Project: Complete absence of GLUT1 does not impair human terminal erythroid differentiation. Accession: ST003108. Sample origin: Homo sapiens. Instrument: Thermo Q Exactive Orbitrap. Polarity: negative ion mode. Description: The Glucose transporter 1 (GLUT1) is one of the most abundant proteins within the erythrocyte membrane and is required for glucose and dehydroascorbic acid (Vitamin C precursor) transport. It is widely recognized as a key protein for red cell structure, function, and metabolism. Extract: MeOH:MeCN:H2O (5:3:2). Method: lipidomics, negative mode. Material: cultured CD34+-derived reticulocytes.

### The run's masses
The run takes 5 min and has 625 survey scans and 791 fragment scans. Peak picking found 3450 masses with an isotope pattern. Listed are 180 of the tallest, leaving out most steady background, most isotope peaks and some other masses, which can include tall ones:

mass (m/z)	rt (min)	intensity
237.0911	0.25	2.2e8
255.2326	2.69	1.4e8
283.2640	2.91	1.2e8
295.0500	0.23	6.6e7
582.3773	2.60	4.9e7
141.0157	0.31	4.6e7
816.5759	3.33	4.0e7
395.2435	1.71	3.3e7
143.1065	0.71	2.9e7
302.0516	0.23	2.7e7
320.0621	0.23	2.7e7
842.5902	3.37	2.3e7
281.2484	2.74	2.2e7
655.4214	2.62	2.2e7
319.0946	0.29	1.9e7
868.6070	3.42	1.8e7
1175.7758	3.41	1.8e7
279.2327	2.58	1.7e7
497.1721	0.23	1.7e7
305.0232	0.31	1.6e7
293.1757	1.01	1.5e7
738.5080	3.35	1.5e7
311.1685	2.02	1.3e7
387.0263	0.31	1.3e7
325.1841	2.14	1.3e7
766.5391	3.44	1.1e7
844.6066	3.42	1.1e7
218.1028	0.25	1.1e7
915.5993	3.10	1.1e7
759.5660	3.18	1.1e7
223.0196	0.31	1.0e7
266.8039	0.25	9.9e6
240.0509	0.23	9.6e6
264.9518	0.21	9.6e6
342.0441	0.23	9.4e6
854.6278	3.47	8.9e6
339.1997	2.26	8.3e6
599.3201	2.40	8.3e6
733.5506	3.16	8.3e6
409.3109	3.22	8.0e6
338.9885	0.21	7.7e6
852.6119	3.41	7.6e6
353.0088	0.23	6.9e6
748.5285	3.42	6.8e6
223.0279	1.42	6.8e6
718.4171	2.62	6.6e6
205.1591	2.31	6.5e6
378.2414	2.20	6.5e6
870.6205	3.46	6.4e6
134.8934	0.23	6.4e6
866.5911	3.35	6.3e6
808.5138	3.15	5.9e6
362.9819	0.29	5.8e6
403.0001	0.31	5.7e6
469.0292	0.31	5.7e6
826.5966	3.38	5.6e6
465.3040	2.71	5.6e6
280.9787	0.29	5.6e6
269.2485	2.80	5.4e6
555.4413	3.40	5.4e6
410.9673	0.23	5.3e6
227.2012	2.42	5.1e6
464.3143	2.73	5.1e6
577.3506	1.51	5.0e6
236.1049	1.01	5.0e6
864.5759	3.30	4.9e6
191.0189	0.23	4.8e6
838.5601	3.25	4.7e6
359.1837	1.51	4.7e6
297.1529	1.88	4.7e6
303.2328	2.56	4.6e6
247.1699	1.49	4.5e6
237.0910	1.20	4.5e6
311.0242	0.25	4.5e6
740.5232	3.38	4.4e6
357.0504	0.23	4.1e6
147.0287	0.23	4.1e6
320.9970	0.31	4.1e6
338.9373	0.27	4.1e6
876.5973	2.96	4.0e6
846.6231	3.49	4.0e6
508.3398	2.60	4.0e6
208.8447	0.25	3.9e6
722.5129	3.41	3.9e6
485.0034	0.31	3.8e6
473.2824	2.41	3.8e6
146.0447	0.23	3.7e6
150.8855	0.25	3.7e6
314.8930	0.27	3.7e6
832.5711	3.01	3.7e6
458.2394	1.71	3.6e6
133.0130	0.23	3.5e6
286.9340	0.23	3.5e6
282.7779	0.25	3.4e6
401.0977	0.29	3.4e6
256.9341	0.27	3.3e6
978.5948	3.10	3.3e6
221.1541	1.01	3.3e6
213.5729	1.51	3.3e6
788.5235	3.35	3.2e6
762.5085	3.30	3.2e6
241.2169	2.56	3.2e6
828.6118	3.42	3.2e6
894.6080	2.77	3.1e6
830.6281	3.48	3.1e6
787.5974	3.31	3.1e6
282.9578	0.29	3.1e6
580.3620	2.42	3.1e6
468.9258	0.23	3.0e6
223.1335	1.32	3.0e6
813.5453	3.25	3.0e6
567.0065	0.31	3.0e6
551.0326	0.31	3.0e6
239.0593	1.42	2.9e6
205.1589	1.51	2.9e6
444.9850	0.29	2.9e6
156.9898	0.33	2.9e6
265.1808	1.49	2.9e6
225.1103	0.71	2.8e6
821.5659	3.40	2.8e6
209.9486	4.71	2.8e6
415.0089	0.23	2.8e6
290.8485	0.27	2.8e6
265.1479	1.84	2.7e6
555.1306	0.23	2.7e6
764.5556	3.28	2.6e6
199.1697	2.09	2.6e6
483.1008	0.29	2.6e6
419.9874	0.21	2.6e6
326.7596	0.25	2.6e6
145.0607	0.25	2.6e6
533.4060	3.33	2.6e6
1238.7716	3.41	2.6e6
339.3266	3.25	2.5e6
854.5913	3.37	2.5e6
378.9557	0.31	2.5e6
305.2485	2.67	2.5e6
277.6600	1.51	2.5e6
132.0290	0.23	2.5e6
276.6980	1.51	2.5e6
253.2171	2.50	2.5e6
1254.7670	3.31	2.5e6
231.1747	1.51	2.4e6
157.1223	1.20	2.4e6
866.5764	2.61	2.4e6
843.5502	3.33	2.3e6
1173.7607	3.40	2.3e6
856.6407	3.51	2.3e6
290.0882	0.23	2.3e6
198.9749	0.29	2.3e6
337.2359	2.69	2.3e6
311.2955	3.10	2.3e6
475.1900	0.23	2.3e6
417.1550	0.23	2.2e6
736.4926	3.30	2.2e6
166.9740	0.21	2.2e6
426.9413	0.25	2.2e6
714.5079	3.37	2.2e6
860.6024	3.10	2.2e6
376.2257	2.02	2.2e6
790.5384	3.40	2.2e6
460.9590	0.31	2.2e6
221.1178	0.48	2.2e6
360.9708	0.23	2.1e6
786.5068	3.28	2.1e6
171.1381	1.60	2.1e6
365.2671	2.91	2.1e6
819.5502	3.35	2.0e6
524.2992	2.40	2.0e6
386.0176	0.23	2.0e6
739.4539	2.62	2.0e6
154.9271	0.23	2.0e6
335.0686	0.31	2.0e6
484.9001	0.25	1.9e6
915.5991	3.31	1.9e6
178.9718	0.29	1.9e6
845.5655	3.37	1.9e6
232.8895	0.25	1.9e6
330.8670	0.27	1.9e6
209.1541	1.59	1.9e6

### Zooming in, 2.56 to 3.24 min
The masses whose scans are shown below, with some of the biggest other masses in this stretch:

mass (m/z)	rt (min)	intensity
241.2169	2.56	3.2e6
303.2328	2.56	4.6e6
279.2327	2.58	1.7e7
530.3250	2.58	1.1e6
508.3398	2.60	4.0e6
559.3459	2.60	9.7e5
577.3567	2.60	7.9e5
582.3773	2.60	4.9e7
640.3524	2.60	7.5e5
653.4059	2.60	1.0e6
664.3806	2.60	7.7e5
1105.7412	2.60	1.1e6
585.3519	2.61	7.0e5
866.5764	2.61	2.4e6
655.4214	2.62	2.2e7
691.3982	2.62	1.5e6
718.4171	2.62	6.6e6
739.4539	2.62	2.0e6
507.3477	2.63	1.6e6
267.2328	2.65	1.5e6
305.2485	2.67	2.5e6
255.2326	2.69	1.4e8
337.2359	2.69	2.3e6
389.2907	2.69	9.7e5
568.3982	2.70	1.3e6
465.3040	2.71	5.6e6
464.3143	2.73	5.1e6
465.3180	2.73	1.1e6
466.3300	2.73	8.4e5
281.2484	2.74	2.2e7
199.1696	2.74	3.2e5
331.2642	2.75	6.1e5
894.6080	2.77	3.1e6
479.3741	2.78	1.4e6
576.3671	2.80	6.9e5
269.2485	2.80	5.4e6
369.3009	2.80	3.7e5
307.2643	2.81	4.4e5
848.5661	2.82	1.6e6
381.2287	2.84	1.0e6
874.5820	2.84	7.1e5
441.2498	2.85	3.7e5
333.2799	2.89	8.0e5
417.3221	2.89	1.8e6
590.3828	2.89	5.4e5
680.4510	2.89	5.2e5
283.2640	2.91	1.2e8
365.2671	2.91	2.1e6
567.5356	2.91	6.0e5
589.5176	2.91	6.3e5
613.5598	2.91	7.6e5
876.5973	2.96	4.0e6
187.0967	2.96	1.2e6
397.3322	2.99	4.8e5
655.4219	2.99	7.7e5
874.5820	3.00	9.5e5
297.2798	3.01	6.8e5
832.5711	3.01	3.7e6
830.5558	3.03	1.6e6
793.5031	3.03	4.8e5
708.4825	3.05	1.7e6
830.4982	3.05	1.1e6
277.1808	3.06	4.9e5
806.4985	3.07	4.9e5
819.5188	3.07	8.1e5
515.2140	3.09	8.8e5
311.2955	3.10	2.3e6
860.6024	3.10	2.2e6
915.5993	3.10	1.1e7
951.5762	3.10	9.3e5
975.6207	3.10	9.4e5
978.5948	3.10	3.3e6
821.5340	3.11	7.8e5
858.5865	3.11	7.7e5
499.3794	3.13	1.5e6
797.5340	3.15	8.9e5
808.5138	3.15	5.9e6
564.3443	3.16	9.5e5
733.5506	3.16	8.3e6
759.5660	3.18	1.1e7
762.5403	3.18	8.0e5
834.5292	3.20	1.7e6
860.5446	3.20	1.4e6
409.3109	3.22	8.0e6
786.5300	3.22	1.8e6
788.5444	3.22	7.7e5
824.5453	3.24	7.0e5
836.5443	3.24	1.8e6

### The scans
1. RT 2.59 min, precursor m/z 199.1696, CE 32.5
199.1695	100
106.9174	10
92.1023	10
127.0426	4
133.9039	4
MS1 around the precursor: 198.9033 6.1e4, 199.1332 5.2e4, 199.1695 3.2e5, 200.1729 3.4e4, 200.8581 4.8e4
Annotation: Tentative composition C12H23O2-. A better scan would help confirm this.

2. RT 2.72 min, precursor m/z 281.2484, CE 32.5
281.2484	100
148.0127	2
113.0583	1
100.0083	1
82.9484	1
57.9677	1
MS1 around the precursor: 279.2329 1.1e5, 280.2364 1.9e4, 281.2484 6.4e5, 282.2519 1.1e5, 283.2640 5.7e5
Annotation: The ion is C18H33O2-. Possibly formed in the source.

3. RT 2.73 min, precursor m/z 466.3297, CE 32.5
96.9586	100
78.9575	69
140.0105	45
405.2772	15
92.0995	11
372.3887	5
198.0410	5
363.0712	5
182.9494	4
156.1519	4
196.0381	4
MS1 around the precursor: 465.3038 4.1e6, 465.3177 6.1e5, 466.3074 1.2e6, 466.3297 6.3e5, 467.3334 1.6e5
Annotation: Tentative composition C23H49NO6P-. The spectrum may be mixed.

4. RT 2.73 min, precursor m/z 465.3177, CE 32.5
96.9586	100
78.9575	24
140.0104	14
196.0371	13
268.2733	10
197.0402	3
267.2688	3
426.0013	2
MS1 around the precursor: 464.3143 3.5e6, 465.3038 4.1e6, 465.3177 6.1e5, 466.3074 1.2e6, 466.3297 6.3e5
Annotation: The ion is C23H47NO6P-. What was isolated is the M+1 isotope of that ion. The spectrum may be mixed.

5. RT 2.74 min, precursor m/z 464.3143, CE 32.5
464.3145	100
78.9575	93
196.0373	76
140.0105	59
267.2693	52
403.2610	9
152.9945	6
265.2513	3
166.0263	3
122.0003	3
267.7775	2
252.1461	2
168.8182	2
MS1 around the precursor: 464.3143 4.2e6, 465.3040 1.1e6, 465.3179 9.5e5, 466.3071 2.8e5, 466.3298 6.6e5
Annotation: The ion is C23H47NO6P-.

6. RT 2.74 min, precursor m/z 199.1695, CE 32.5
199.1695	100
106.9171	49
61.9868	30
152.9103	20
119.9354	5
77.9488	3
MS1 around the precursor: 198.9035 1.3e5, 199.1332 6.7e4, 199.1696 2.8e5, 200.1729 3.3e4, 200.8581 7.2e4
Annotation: Tentative composition C12H23O2-.

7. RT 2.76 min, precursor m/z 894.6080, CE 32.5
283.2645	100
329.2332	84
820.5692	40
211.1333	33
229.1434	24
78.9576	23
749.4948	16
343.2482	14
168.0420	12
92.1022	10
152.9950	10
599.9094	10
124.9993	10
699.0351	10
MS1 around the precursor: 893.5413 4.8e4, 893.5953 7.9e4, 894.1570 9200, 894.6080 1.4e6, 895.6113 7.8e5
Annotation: Tentative composition C46H89NO13P-. Confidence 0.83.
Peaks:
- 820.5692 C43H83NO11P-
- 749.4948 C39H74O11P-
- 343.2482 C19H35O5-
- 329.2332 C18H33O5-
- 229.1434 C12H21O4-
- 211.1333 C12H19O3-
- 168.0420 C4H11NO4P-
- 152.9950 C3H6O5P-

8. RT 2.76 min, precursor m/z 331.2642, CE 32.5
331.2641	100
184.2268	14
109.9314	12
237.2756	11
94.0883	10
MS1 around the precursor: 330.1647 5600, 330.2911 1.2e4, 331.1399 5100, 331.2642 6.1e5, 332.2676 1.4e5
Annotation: Tentative composition C22H35O2-. Possibly formed in the source.

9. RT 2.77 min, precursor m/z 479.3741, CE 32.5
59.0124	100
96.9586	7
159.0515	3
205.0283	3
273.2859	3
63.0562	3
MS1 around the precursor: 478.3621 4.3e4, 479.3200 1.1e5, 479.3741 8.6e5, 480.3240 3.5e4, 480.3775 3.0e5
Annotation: Tentative composition C29H51O5-. A better scan would help confirm this.

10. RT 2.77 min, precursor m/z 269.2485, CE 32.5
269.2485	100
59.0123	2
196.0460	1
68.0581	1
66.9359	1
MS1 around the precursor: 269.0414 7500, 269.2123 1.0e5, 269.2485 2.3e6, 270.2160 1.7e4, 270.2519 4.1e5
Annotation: Tentative composition C17H33O2-.

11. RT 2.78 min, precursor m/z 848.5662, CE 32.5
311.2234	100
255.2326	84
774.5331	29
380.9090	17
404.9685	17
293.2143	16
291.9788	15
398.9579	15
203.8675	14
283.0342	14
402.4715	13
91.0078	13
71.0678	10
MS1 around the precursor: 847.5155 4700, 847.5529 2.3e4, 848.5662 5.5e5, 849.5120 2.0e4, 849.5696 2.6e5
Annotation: The ion is C44H83NO12P-. Confidence 0.97.
Peaks:
- 311.2234 C21H29NO-•
- 293.2143 C21H27N-•
- 255.2326 C16H31O2-

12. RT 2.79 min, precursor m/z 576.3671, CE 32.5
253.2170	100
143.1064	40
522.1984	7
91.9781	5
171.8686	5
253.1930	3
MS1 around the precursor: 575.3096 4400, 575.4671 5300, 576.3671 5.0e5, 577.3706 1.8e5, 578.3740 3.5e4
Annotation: Tentatively the lipid PE 24:1 (C29H56NO8P, [M-H]-). Confidence 0.68.
Peaks:
- 253.2170 C16H29O2-
- 143.1064 C8H15O2-

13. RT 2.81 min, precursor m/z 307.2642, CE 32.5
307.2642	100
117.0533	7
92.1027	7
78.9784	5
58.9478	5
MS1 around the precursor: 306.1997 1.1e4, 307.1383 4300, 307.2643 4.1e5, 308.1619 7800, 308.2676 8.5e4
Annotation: Tentative composition C20H35O2-.

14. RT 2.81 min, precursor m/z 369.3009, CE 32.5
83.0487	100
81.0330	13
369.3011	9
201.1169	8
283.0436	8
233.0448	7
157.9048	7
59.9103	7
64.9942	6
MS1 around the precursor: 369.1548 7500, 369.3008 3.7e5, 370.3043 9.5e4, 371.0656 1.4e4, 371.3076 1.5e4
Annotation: Ion C22H41O4-, likely [M-H]- of C22H42O4; structure open. Much of the strong signal is not assigned to this ion.

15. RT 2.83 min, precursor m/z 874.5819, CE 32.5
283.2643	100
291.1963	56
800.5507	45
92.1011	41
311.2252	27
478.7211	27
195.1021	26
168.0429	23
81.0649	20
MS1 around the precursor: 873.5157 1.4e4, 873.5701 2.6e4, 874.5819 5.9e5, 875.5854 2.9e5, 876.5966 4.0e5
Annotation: Tentative composition C46H85NO12P-. A better scan would help confirm this.

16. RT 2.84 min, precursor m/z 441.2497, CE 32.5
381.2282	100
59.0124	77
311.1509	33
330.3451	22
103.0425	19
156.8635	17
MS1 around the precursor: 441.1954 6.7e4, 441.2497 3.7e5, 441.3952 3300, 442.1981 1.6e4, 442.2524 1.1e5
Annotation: The ion is C23H37O8-. This ion alone may not settle the call.

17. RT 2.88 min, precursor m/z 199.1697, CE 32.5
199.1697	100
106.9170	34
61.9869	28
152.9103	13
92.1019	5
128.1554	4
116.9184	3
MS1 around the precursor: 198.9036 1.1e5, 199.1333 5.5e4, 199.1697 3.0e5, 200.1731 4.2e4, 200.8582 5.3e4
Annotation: Tentative composition C12H23O2-.

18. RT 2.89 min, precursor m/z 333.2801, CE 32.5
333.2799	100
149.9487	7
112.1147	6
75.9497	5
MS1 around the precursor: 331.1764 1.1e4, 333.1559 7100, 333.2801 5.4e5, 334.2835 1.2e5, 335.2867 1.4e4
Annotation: Tentative composition C22H37O2-.

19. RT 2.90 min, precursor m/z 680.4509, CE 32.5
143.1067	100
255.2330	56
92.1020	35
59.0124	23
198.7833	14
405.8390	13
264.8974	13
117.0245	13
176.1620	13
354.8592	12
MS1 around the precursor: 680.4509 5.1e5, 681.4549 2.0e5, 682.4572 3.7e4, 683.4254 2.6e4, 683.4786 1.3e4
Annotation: Tentative composition C34H67NO10P-. A better scan would help confirm this.

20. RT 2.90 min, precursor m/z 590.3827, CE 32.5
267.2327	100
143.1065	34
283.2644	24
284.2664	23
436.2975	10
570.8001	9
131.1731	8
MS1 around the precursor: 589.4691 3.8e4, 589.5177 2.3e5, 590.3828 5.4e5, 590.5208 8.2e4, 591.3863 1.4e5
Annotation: Tentatively the lipid PE 25:1 (C30H58NO8P, [M-H]-). Confidence 0.85.
Peaks:
- 436.2975 C29H40O3-•
- 267.2327 C17H31O2-
- 143.1065 C8H15O2-

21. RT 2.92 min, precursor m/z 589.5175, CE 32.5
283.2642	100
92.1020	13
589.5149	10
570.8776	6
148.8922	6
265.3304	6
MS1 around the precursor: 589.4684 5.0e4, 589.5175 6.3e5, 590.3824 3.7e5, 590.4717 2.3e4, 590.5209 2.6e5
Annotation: The ion is C36H70NaO4-. This ion alone may not settle the call.

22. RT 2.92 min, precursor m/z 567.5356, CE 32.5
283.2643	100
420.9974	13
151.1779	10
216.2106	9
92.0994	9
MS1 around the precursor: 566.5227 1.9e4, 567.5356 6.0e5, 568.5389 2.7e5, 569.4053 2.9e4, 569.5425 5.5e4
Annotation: The ion is C36H71O4-.

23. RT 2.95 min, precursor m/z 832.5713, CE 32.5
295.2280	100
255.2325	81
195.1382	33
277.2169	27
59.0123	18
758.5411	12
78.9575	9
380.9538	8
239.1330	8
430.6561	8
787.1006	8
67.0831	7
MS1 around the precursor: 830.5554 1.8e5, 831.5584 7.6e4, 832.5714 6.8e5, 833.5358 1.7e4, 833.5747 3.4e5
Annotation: Tentatively the lipid PC 34:2;O (C42H80NO9P, [M+CH3COO]-). Confidence 0.61.
Peaks:
- 277.2169 C18H29O2-
- 255.2325 C16H31O2-
- 195.1382 C12H19O2-

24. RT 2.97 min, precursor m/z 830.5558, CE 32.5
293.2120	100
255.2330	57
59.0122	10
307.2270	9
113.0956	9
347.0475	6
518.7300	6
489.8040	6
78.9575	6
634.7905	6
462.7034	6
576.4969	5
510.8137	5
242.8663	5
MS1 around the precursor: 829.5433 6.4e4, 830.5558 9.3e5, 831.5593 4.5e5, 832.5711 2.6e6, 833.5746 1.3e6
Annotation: Tentative composition C44H81NO11P-. Confidence 0.75.
Peaks:
- 576.4969 C36H66NO4-
- 307.2270 C19H31O3-
- 293.2120 C18H29O3-

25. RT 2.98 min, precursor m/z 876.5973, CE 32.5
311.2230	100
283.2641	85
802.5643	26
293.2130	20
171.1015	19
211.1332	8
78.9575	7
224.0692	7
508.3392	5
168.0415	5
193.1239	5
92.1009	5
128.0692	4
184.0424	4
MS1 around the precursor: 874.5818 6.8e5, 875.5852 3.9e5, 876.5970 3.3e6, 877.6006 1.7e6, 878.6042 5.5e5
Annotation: Ion C46H87NO12P-, likely [M+CH3COO]- of C44H84NO10P; structure open. Confidence 0.94. Likely class: Glycerophospholipids.
Peaks:
- 508.3392 C25H51NO7P-
- 311.2230 C21H29NO-•
- 293.2130 C21H27N-•
- 283.2641 C18H35O2-
- 224.0692 C7H15NO5P-
- 211.1332 C12H19O3-
- 171.1015 C9H15O3-
- 168.0415 C4H11NO4P-

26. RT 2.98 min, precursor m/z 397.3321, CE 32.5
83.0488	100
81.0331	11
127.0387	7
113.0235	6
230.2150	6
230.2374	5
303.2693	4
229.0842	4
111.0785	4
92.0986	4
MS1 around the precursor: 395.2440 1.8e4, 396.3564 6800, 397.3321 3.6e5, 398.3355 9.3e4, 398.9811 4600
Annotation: Ion C24H45O4-, likely [M-H]- of C24H46O4; structure open.

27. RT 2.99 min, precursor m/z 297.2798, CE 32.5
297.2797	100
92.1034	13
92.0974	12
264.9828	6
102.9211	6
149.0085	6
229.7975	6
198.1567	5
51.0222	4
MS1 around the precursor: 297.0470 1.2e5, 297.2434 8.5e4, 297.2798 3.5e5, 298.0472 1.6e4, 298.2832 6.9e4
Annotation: Tentative composition C19H37O2-.

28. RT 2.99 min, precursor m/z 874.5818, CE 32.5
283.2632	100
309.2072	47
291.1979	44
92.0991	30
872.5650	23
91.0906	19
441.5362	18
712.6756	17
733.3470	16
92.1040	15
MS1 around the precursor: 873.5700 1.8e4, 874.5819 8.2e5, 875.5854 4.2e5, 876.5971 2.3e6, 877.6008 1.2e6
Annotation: Ion C46H85NO12P-, likely [M+CH3COO]- of C44H82NO10P; structure open. A better scan would help confirm this. Confidence 0.84.
Peaks:
- 291.1979 C21H25N-•
- 283.2632 C18H35O2-

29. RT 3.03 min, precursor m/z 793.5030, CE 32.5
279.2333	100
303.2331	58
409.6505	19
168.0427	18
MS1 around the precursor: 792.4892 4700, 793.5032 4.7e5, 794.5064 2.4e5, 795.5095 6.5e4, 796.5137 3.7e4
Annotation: The ion is C44H74O10P-.

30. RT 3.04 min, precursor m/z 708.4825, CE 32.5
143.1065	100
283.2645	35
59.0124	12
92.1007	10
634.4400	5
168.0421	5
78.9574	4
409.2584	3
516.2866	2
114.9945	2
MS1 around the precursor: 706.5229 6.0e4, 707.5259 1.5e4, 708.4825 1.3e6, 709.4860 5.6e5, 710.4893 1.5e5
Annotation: [M+CH3COO]- of PC 8:0_18:0, C34H68NO8P (rule-based lipid annotation).
Peaks:
- 168.0421 C4H11NO4P-
- 143.1065 C8H15O2-

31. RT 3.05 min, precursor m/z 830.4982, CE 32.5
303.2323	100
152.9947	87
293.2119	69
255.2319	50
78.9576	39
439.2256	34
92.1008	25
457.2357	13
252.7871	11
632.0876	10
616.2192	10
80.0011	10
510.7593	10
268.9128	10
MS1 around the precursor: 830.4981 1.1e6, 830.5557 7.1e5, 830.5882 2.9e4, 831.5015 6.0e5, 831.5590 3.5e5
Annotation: Ion C46H73NO10P-, likely [M-H]- of C46H74NO10P; structure open. Confidence 0.91.
Peaks:
- 457.2357 C23H38O7P-
- 439.2256 C30H31O3-
- 303.2323 C20H31O2-
- 293.2119 C18H29O3-
- 255.2319 C16H31O2-
- 152.9947 C3H6O5P-

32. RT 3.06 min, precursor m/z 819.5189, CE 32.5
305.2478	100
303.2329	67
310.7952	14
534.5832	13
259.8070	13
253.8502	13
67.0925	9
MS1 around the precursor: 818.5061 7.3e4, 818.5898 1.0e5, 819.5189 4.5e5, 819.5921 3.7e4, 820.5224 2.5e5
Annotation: Tentative composition C46H76O10P-.

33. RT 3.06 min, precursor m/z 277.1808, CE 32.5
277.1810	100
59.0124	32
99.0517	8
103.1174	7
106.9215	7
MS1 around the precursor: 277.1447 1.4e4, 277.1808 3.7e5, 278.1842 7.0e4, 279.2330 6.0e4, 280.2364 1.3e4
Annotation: Tentative composition C17H25O3-.

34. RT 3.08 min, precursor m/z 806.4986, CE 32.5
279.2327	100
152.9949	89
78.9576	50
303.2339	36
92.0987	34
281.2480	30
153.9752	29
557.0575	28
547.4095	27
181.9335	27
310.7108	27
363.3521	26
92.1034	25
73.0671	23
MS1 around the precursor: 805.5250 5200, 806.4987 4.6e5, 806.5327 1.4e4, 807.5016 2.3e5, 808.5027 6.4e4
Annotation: Lipid PS 38:6 (C44H74NO10P, [M-H]-); chains and positions are not fixed.

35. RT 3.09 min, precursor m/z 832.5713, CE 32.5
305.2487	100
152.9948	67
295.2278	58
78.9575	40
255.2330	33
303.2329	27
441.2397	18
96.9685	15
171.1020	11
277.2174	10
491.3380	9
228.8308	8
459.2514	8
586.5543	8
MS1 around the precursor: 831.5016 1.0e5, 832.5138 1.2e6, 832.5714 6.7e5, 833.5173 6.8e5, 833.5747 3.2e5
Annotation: Tentative composition C44H83NO11P-. The spectrum may be mixed.
Peaks:
- 586.5543 C39H72NO2-
- 459.2514 C23H40O7P-
- 441.2397 C23H38O6P-
- 171.1020 C9H15O3-
- 152.9948 C3H6O5P-
- 96.9685 H2O4P-

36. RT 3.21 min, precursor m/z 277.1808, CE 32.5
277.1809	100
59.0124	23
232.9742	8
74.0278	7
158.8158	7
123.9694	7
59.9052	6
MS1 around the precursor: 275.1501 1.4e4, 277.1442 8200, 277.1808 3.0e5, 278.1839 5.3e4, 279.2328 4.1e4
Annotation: Tentative composition C17H25O3-.

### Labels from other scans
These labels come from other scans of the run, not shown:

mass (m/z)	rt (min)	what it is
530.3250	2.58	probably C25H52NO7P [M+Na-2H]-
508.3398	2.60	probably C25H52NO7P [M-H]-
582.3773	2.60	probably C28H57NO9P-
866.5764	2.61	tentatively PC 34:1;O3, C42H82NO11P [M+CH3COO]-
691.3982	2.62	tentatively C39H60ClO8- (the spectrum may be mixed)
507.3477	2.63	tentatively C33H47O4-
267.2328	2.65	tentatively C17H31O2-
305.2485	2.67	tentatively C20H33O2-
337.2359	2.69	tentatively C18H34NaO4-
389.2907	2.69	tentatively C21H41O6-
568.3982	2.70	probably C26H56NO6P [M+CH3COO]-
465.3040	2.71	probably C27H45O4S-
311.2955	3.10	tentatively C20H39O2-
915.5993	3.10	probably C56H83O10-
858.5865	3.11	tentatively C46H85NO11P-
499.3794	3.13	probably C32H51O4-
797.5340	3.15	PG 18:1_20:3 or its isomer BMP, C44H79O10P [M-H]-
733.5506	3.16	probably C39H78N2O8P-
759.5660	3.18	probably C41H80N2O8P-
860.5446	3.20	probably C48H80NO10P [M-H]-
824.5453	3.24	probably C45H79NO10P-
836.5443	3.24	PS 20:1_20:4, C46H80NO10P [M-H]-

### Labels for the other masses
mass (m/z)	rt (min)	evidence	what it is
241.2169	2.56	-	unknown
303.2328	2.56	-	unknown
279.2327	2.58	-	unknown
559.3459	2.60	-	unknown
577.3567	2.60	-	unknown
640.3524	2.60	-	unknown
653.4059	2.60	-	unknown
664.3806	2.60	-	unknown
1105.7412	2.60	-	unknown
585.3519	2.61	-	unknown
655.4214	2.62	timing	probably [M-H]- of the molecule that gives 691.3982 (tentatively C39H60O8)
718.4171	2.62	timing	probably [M+NO3]- of the molecule that gives 691.3982 (tentatively C39H60O8)
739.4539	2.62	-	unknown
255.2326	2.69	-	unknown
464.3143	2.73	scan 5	probably C23H47NO6P-
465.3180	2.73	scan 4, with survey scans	probably an isotope peak of 464.3143
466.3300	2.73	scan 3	tentatively C23H49NO6P- (the spectrum may be mixed)
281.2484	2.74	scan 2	probably C18H33O2-
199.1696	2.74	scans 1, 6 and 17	tentatively C12H23O2-
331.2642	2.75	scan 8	tentatively C22H35O2-
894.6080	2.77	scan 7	tentatively C46H89NO13P-
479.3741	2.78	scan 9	tentatively C29H51O5-
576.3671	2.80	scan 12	tentatively PE 24:1, C29H56NO8P [M-H]-
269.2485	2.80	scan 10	tentatively C17H33O2-
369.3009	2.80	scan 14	probably C22H42O4 [M-H]- (the spectrum may be mixed)
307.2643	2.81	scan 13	tentatively C20H35O2-
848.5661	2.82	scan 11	C44H83NO12P-
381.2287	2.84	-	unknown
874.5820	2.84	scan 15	tentatively C46H85NO12P-
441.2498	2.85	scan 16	probably C23H37O8-
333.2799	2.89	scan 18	tentatively C22H37O2-
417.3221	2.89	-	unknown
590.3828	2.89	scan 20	tentatively PE 25:1, C30H58NO8P [M-H]-
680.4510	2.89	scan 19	tentatively C34H67NO10P-
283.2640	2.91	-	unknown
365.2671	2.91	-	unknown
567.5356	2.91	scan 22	probably C36H71O4-
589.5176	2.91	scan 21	probably C36H70NaO4-
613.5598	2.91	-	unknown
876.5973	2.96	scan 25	probably C44H84NO10P [M+CH3COO]-
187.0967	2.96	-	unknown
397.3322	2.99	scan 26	probably C24H46O4 [M-H]-
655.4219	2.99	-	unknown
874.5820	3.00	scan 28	probably C44H82NO10P [M+CH3COO]-
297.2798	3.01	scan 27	tentatively C19H37O2-
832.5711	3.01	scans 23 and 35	tentatively PC 34:2;O, C42H80NO9P [M+CH3COO]-
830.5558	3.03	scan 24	tentatively C44H81NO11P-
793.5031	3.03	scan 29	probably C44H74O10P-
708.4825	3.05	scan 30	PC 8:0_18:0, C34H68NO8P [M+CH3COO]-
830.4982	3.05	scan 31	probably C46H74NO10P [M-H]-
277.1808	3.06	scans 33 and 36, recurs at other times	tentatively C17H25O3- (perhaps background, or a peak's tail)
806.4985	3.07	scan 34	likely PS 38:6, C44H74NO10P [M-H]-
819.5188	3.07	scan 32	tentatively C46H76O10P-
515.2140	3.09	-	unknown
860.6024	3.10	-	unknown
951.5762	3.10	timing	probably [M+Cl]- of the molecule that gives 915.5993 (C56H84O10)
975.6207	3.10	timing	probably [M+CH3COO]- of the molecule that gives 915.5993 (C56H84O10)
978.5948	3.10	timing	probably [M+NO3]- of the molecule that gives 915.5993 (C56H84O10)
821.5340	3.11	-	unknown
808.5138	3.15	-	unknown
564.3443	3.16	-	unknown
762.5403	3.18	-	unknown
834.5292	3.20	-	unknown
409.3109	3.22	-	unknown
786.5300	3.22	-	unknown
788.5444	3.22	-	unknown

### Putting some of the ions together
- At 2.62 min, 3 masses probably come from one molecule, C39H60O8: 691.3982 [M+Cl]-, 655.4214 [M-H]- and 718.4171 [M+NO3]-.
- At 3.10 min, 4 masses probably come from one molecule, C56H84O10: 915.5993 [M-H]-, 975.6207 [M+CH3COO]-, 951.5762 [M+Cl]- and 978.5948 [M+NO3]-.